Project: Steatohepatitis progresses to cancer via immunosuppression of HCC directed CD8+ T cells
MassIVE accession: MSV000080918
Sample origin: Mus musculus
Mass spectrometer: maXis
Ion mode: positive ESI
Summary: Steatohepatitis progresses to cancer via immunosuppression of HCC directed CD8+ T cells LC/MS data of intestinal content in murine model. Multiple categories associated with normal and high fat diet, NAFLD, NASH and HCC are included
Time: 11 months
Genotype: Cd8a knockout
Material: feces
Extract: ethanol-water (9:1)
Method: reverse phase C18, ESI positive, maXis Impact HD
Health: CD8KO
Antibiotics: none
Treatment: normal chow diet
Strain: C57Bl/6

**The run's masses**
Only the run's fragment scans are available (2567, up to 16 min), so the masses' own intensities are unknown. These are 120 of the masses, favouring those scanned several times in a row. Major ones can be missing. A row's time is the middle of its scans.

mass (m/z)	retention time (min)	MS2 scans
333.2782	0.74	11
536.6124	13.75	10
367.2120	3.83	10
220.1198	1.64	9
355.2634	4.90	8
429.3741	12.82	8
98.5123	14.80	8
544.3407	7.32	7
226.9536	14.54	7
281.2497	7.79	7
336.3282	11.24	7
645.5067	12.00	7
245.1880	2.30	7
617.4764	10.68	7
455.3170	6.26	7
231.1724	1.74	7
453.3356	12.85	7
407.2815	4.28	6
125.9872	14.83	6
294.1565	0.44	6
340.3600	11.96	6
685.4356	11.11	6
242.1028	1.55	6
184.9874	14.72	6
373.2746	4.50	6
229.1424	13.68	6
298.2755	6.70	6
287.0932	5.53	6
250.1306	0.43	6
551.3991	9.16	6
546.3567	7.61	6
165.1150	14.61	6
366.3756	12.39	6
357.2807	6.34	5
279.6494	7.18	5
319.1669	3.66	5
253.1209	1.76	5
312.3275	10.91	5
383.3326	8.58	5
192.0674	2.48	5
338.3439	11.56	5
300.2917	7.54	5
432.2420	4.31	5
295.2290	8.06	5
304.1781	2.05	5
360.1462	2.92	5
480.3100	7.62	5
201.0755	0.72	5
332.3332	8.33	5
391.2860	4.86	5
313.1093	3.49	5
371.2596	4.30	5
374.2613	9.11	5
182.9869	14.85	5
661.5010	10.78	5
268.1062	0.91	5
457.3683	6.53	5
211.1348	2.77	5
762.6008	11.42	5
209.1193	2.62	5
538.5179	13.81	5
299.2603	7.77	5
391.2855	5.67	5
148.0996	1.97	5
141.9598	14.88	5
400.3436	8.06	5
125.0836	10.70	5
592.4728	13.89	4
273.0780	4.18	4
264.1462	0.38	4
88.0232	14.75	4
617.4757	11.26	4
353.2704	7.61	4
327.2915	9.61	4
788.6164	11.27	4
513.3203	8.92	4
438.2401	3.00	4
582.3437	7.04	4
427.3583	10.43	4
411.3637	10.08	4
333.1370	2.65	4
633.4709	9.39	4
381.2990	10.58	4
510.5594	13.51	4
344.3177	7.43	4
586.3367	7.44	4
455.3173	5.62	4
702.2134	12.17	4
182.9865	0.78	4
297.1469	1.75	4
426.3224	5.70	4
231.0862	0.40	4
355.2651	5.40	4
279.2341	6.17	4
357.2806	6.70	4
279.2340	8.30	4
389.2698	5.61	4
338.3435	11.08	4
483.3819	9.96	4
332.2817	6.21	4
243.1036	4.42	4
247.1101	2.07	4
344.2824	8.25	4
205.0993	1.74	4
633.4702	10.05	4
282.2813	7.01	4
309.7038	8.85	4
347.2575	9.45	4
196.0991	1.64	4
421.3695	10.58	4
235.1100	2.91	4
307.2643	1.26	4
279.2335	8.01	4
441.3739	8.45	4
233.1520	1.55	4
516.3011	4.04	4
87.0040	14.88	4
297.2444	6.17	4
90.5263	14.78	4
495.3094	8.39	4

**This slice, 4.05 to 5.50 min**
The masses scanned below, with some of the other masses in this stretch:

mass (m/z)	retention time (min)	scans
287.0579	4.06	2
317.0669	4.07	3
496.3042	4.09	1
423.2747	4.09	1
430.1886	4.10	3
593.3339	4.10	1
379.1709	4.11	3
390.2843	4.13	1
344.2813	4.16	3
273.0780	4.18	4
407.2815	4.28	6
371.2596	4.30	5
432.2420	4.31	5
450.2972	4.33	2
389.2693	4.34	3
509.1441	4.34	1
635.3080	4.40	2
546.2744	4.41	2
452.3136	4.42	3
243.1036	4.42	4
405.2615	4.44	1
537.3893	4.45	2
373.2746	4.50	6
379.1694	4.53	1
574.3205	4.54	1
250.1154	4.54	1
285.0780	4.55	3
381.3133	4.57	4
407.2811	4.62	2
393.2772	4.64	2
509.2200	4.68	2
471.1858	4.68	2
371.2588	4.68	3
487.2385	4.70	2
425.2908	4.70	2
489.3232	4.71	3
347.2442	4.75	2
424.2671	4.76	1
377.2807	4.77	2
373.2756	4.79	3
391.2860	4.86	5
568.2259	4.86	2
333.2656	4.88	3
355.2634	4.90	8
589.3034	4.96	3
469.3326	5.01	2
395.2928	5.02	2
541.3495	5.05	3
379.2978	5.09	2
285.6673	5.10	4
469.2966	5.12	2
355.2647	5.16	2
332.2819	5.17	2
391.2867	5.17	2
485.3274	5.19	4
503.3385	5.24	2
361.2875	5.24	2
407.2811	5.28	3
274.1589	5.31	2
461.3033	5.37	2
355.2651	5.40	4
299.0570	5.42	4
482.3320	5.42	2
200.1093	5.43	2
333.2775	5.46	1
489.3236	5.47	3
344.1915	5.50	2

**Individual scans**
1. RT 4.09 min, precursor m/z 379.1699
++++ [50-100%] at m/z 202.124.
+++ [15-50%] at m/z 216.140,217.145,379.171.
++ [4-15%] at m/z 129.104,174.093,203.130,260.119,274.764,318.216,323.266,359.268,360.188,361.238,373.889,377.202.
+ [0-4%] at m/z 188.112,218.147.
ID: Ranked ion formulas (unconfirmed): C19H27N2O4S+ 0.13.

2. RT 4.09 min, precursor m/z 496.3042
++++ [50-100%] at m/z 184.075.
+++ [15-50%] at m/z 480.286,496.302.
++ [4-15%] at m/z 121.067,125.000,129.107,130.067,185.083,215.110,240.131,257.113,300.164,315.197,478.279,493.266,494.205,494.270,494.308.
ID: Tentatively the lipid PC 15:0 (C23H46NO8P, [M+H]+). A better scan would help confirm this. Estimated probability 0.69.
Assigned peaks:
m/z 121.067 C8H9O+
m/z 125.000 C2H6O4P+
m/z 130.067 C9H8N+
m/z 185.083 C9H13O4+
m/z 215.110 C14H15O2+
m/z 496.302 C23H47NO8P+ precursor

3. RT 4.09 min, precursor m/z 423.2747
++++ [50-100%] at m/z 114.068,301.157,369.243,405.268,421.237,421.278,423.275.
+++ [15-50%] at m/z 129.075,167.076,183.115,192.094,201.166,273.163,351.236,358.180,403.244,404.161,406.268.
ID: The ion is C24H39O6+. A better scan would help confirm this.

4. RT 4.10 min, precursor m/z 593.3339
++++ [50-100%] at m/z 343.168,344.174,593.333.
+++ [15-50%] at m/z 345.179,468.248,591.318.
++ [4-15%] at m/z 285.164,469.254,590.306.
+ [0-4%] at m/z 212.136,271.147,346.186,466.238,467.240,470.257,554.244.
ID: Likely formula C33H44N4O6 ([M+H]+, ion C33H45N4O6+). Estimated probability 0.85. Class: Tetrapyrroles and derivatives.
Candidates for C33H44N4O6 [M+H]+, with the chance of each:
CCC1=C(C)C(=O)NC1CC1=NC(=Cc2[nH]c(CC3NC(=O)C(CC)C3C)c(C)c2CCC(=O)O)C(CCC(=O)O)=C1C (in silico) (0.12)
CCC=C(C)C(Cc1[nH]c(C=C2N=C(CC3NC(=O)C(C)=C3CC)C(C)=C2CCC(=O)O)c(CCC(=O)O)c1C)NC=O (0.04)
something else (0.84)
Assigned peaks:
m/z 468.248 C26H34N3O5+
m/z 469.254 C30H33N2O3+
m/z 593.333 C33H45N4O6+ precursor

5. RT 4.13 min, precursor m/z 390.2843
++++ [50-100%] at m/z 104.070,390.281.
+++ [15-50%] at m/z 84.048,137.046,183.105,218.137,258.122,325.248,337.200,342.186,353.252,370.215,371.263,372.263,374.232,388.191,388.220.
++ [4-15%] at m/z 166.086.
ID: By mass alone: 104.070 C4H10NO2+.

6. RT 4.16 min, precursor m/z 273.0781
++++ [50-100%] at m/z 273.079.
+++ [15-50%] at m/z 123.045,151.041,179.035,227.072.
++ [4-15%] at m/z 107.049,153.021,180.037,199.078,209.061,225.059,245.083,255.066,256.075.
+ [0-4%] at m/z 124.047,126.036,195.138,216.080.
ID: Likely formula C15H12O5 ([M+H]+, ion C15H13O5+). Estimated probability 0.96. Class: Isoflavonoids.
Candidates for C15H12O5 [M+H]+, with the chance of each:
BIDD:ER0071, O=C1c2c(O)cc(O)cc2OCC1c1ccc(O)cc1 (0.52)
6-Hydroxydihydrodaidzein, O=C1c2cc(O)c(O)cc2OCC1c1ccc(O)cc1 (0.18)
8-Hydroxydihydrodaidzein, O=C1c2ccc(O)c(O)c2OCC1c1ccc(O)cc1 (0.05)
7,8-dihydroxy-3-(4-hydroxyphenyl)-3,4-dihydrochromen-2-one, O=C1Oc2c(ccc(O)c2O)CC1c1ccc(O)cc1 (0.04)
something else (0.21)
Assigned peaks:
m/z 107.049 C7H7O+
m/z 123.045 C7H7O2+
m/z 151.041 C8H7O3+
m/z 179.035 C9H7O4+ (C6H6O lost)
m/z 199.078 C13H11O2+ (C2H2O3 lost)
m/z 209.061 C14H9O2+ (CH2O2 + H2O lost)
m/z 227.072 C14H11O3+ (CH2O2 lost)
m/z 245.083 C14H13O4+ (CO lost)
m/z 255.066 C15H11O4+ (H2O lost)
m/z 273.079 C15H13O5+ precursor

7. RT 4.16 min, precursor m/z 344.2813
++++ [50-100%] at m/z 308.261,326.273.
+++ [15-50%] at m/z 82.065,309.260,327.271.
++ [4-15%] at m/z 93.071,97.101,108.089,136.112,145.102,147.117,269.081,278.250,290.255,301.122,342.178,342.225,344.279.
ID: The ion is C19H38NO4+. Estimated probability 1.00.
Assigned peaks:
m/z 82.065 C5H8N+
m/z 93.071 C7H9+
m/z 97.101 C7H13+
m/z 136.112 C9H14N+
m/z 145.102 C11H13+
m/z 147.117 C11H15+
m/z 278.250 C18H32NO+
m/z 308.261 C19H34NO2+ (2 H2O lost)
m/z 326.273 C19H36NO3+ (H2O lost)
m/z 344.279 C19H38NO4+ precursor

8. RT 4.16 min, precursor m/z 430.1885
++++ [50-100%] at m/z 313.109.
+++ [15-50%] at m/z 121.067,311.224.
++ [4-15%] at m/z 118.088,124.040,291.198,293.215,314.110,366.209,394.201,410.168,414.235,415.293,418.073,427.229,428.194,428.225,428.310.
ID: By mass alone: 118.088 C5H12NO2+. Ranked ion formulas (unconfirmed): C20H32NO7S+ 0.20.

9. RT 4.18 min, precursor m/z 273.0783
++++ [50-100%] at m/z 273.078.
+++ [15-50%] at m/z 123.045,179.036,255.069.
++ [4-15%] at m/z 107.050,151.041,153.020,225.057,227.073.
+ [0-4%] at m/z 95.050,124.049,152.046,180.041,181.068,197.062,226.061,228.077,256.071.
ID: The ion is C15H13O5+. Estimated probability 1.00. Class: Isoflavonoids.
Assigned peaks:
m/z 95.050 C6H7O+
m/z 107.050 C7H7O+
m/z 123.045 C7H7O2+
m/z 151.041 C8H7O3+
m/z 153.020 C7H5O4+
m/z 179.036 C9H7O4+ (C6H6O lost)
m/z 197.062 C13H9O2+ (C2H4O3 lost)
m/z 225.057 C14H9O3+ (CH4O2 lost)
m/z 227.073 C14H11O3+ (CH2O2 lost)
m/z 255.069 C15H11O4+ (H2O lost)
m/z 273.078 C15H13O5+ precursor

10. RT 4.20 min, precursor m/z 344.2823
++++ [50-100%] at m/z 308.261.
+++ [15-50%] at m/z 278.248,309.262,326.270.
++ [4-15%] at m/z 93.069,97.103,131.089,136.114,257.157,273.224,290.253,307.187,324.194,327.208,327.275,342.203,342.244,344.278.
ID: The ion is C19H38NO4+. Estimated probability 1.00.
Assigned peaks:
m/z 93.069 C7H9+
m/z 97.103 C7H13+
m/z 136.114 C9H14N+
m/z 273.224 C19H29O+
m/z 278.248 C18H32NO+
m/z 290.253 C19H32NO+ (3 H2O lost)
m/z 308.261 C19H34NO2+ (2 H2O lost)
m/z 326.270 C19H36NO3+ (H2O lost)
m/z 344.278 C19H38NO4+ precursor

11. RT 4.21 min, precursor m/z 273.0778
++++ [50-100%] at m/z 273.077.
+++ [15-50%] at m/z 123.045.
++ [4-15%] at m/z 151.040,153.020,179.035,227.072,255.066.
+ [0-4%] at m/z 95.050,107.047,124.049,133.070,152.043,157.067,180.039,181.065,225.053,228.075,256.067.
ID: The ion is C15H13O5+. Estimated probability 1.00. Class: Isoflavonoids.
Assigned peaks:
m/z 95.050 C6H7O+
m/z 123.045 C7H7O2+
m/z 151.040 C8H7O3+
m/z 153.020 C7H5O4+
m/z 179.035 C9H7O4+ (C6H6O lost)
m/z 181.065 C13H9O+ (C2H4O4 lost)
m/z 225.053 C14H9O3+ (CH4O2 lost)
m/z 227.072 C14H11O3+ (CH2O2 lost)
m/z 255.066 C15H11O4+ (H2O lost)
m/z 273.077 C15H13O5+ precursor

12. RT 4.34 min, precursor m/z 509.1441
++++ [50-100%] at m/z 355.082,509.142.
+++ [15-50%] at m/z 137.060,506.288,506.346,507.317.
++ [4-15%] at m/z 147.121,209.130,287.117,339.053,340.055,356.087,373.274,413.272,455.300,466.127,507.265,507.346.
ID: Ranked ion formulas (unconfirmed): C17H30N2NaO12S+ 0.08.

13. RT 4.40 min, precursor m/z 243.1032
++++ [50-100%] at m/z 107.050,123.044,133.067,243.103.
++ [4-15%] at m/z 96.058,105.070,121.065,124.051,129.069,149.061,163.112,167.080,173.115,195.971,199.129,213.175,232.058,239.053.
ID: Tentative: Equol (C15H14O3, [M+H]+), Oc1ccc(C2COc3cc(O)ccc3C2)cc1, or a close isomer. Class: Phenylpropanoids and polyketides > Isoflavonoids.
Assigned peaks:
m/z 105.070 C8H9+
m/z 107.050 C7H7O+
m/z 121.065 C8H9O+
m/z 123.044 C7H7O2+
m/z 133.067 C9H9O+
m/z 149.061 C9H9O2+ (C6H6O lost)
m/z 243.103 C15H15O3+ precursor

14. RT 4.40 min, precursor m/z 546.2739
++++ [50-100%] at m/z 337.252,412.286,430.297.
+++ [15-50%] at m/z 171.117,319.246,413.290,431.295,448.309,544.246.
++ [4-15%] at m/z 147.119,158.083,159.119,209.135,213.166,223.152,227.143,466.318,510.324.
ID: Likely formula C26H43NO9S ([M+H]+, ion C26H44NO9S+). Estimated probability 0.93. Class: Steroids and steroid derivatives.
Assigned peaks:
m/z 147.119 C11H15+
m/z 158.083 C7H12NO3+
m/z 159.119 C12H15+
m/z 171.117 C13H15+
m/z 209.135 C16H17+
m/z 213.166 C16H21+
m/z 227.143 C16H19O+
m/z 337.252 C24H33O+
m/z 430.297 C23H44NO4S+
m/z 448.309 C26H42NO5+ (H2O4S lost)
m/z 466.318 C26H44NO6+ (SO3 lost)

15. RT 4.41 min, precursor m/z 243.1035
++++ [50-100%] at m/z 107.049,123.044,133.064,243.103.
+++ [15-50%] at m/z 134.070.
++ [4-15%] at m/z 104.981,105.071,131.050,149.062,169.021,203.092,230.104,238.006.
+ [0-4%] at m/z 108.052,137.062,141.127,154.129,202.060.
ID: Putatively Equol (C15H14O3, [M+H]+): Oc1ccc(C2COc3cc(O)ccc3C2)cc1. Compound class: Phenylpropanoids and polyketides > Isoflavonoids.
Assigned peaks:
m/z 105.071 C8H9+
m/z 107.049 C7H7O+ hydroxybenzyl
m/z 123.044 C7H7O2+
m/z 133.064 C9H9O+
m/z 137.062 C8H9O2+
m/z 149.062 C9H9O2+ (C6H6O lost)
m/z 243.103 C15H15O3+ precursor

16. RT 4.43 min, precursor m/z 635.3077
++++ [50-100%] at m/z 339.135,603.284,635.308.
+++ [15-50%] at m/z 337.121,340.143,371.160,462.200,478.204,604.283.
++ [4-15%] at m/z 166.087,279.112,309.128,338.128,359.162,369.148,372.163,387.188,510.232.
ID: Likely formula C34H42N4O8 ([M+H]+, ion C34H43N4O8+). Estimated probability 0.89. Class: Tetrapyrroles and derivatives.
Candidates for C34H42N4O8 [M+H]+, with the chance of each:
CCC1=C(C)C(Cc2[nH]c(C3c4[nH]c(CC5NC(=O)C(C)=C5CCO)c(C)c4C(=O)C3C(=O)OC)c(CCC(=O)O)c2C)NC1=O (in silico) (0.21)
something else (0.79)
Assigned peaks:
m/z 166.087 C9H12NO2+
m/z 603.284 C33H39N4O7+ (CH4O lost)
m/z 635.308 C34H43N4O8+ precursor

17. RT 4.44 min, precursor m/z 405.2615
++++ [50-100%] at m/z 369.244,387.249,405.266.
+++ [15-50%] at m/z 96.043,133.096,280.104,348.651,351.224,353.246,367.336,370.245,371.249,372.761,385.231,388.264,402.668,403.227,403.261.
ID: Tentative composition C24H37O5+. A better scan would help confirm this. Much of the strong signal is not assigned to this ion.

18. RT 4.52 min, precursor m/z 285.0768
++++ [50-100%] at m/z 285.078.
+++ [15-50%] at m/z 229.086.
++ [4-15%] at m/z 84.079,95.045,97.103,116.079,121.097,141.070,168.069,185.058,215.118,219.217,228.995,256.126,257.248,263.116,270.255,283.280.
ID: Tentative composition C16H13O5+.

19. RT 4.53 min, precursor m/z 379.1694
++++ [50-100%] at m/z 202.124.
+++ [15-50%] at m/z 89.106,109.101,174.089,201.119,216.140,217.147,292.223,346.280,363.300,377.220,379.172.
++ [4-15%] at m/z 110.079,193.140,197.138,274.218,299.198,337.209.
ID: By mass alone: 89.106 C4H13N2+.

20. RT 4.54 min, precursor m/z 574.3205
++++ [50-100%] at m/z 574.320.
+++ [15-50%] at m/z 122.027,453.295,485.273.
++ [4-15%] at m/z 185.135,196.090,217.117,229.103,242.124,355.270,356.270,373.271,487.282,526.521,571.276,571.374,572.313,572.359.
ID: Unassigned.

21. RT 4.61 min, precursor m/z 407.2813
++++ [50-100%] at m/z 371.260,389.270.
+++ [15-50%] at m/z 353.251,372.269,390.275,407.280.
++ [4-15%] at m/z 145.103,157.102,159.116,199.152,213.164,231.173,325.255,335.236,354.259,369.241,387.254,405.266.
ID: The ion is C24H39O5+. Estimated probability 1.00. Class: Steroids and steroid derivatives.
Assigned peaks:
m/z 145.103 C11H13+
m/z 157.102 C12H13+
m/z 159.116 C12H15+
m/z 213.164 C16H21+
m/z 231.173 C16H23O+
m/z 325.255 C23H33O+
m/z 335.236 C24H31O+
m/z 353.251 C24H33O2+ (3 H2O lost)
m/z 371.260 C24H35O3+ (2 H2O lost)
m/z 389.270 C24H37O4+ (H2O lost)
m/z 407.280 C24H39O5+ precursor

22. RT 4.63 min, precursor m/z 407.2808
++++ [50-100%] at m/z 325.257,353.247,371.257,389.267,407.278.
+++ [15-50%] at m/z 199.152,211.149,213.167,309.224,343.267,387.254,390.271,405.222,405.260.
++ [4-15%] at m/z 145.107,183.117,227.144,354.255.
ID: The ion is C24H39O5+. Estimated probability 1.00. Class: Steroids and steroid derivatives.
Candidates, with the chance of each:
CC(CCC(=O)O)C1CCC2C3C(O)C(O)C4CC(O)CCC4(C)C3CC(O)C12C as [M+H-H2O]+ (0.07)
3-alpha-7-beta-12-keto, CC(CCC(=O)O)C1CCC2C3C(O)CC4CC(O)CCC4(C)C3CC(=O)C12C as [M+H]+ (0.03)
something else (0.90)
Assigned peaks:
m/z 183.117 C14H15+
m/z 211.149 C16H19+
m/z 213.167 C16H21+
m/z 309.224 C22H29O+
m/z 325.257 C23H33O+
m/z 343.267 C23H35O2+ (CH2O2 + H2O lost)
m/z 353.247 C24H33O2+ (3 H2O lost)
m/z 371.257 C24H35O3+ (2 H2O lost)
m/z 389.267 C24H37O4+ (H2O lost)
m/z 407.278 C24H39O5+ precursor

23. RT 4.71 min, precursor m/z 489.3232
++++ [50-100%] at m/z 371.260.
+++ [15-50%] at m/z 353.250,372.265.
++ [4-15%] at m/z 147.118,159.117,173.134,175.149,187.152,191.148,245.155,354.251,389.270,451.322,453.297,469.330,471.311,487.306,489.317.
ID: The ion is C29H45O6+. Estimated probability 0.98. Class: Steroids and steroid derivatives.
Assigned peaks:
m/z 147.118 C11H15+
m/z 159.117 C12H15+
m/z 173.134 C13H17+
m/z 175.149 C13H19+
m/z 245.155 C16H21O2+
m/z 353.250 C24H33O2+
m/z 371.260 C24H35O3+
m/z 389.270 C24H37O4+
m/z 453.297 C29H41O4+ (2 H2O lost)
m/z 471.311 C29H43O5+ (H2O lost)

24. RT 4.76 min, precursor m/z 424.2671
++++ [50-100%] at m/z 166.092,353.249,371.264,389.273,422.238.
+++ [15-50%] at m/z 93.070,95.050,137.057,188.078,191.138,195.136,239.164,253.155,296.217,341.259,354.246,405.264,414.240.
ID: Tentative composition C21H39NNaO6+. This ion alone may not settle the call.

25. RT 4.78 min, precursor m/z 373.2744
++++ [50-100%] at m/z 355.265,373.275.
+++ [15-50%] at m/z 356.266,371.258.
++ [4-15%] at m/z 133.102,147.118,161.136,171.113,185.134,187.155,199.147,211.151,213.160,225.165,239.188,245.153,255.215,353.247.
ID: The ion is C24H37O3+. Estimated probability 0.92. Class: Steroids and steroid derivatives.
Assigned peaks:
m/z 133.102 C10H13+
m/z 147.118 C11H15+
m/z 185.134 C14H17+
m/z 211.151 C16H19+
m/z 225.165 C17H21+
m/z 245.153 C16H21O2+
m/z 255.215 C19H27+
m/z 355.265 C24H35O2+ (H2O lost)
m/z 373.275 C24H37O3+ precursor

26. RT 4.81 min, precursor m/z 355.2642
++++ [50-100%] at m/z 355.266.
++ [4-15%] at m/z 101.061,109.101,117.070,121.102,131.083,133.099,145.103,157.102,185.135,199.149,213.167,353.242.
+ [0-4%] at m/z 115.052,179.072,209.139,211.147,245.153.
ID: The ion is C24H35O2+. Estimated probability 0.92.
Assigned peaks:
m/z 101.061 C5H9O2+
m/z 109.101 C8H13+
m/z 117.070 C9H9+
m/z 121.102 C9H13+
m/z 145.103 C11H13+
m/z 157.102 C12H13+
m/z 185.135 C14H17+
m/z 199.149 C15H19+
m/z 211.147 C16H19+
m/z 213.167 C16H21+
m/z 245.153 C16H21O2+
m/z 355.266 C24H35O2+ precursor

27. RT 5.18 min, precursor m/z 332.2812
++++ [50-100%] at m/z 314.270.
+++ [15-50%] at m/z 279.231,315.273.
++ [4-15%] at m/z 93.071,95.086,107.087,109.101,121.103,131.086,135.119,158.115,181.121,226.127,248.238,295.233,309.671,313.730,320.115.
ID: Tentative composition C18H38NO4+. Estimated probability 0.82.
Assigned peaks:
m/z 93.071 C7H9+
m/z 95.086 C7H11+
m/z 107.087 C8H11+
m/z 109.101 C8H13+
m/z 121.103 C9H13+
m/z 131.086 C10H11+
m/z 135.119 C10H15+
m/z 248.238 C17H30N+
m/z 279.231 C18H31O2+ (2 H2O + NH3 lost)
m/z 314.270 C18H36NO3+ (H2O lost)

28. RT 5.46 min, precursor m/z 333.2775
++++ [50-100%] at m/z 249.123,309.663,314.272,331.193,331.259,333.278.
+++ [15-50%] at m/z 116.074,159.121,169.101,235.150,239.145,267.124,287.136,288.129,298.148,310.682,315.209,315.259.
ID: Tentative composition C20H38NaO2+. This ion alone may not settle the call. Much of the strong signal is not assigned to this ion.

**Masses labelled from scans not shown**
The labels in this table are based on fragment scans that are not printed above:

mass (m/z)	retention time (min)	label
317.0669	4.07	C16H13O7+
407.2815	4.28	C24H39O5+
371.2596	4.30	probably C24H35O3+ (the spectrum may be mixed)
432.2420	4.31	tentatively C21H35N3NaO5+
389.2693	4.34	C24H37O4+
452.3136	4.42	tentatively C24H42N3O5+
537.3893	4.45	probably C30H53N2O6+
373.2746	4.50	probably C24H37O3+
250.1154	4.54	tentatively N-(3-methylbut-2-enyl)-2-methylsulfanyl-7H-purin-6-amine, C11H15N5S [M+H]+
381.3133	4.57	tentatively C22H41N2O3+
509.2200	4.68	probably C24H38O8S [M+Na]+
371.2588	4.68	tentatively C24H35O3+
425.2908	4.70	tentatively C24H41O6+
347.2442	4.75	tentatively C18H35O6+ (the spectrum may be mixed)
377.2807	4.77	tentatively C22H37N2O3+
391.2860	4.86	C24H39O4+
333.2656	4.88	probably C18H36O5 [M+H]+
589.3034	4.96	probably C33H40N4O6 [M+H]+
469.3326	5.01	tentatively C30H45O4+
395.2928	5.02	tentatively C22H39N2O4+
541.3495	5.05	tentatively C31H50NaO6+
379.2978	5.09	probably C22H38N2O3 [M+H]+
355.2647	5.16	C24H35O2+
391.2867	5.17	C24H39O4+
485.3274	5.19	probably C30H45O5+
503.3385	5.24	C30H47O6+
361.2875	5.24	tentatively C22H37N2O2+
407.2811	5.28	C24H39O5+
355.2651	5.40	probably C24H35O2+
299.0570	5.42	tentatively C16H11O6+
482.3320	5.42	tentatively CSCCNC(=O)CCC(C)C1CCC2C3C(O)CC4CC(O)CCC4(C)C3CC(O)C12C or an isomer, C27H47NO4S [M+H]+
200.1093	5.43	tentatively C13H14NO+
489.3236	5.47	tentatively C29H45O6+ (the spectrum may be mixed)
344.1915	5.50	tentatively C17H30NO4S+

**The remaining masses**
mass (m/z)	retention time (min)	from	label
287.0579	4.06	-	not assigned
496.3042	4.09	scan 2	tentatively PC 15:0, C23H46NO8P [M+H]+
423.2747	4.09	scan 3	probably C24H39O6+
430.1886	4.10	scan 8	not assigned
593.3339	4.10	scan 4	probably C33H44N4O6 [M+H]+
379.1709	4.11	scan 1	not assigned
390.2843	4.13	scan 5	not assigned
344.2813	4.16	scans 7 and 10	C19H38NO4+
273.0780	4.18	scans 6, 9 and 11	probably C15H12O5 [M+H]+
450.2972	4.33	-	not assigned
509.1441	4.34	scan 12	not assigned
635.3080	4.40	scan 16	probably C34H42N4O8 [M+H]+
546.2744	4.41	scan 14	probably C26H43NO9S [M+H]+
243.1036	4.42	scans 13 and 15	putatively Equol, C15H14O3 [M+H]+
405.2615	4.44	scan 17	tentatively C24H37O5+ (the spectrum may be mixed)
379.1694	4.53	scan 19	not assigned
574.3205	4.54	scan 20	not assigned
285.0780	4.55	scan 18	tentatively C16H13O5+
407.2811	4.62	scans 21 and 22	C24H39O5+
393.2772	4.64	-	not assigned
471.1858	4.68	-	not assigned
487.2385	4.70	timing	probably [M+H]+ of the molecule that gives 509.2200 (C24H38O8S)
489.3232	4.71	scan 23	C29H45O6+
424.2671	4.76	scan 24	tentatively C21H39NNaO6+
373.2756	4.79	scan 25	C24H37O3+
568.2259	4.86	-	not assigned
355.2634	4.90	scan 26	C24H35O2+
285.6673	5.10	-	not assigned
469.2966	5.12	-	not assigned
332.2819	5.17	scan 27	tentatively C18H38NO4+
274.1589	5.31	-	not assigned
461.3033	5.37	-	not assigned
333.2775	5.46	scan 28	tentatively C20H38NaO2+ (the spectrum may be mixed)

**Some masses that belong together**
- At 4.68 min, 2 masses probably come from one molecule, C24H38O8S: 509.2200 [M+Na]+ and 487.2385 [M+H]+.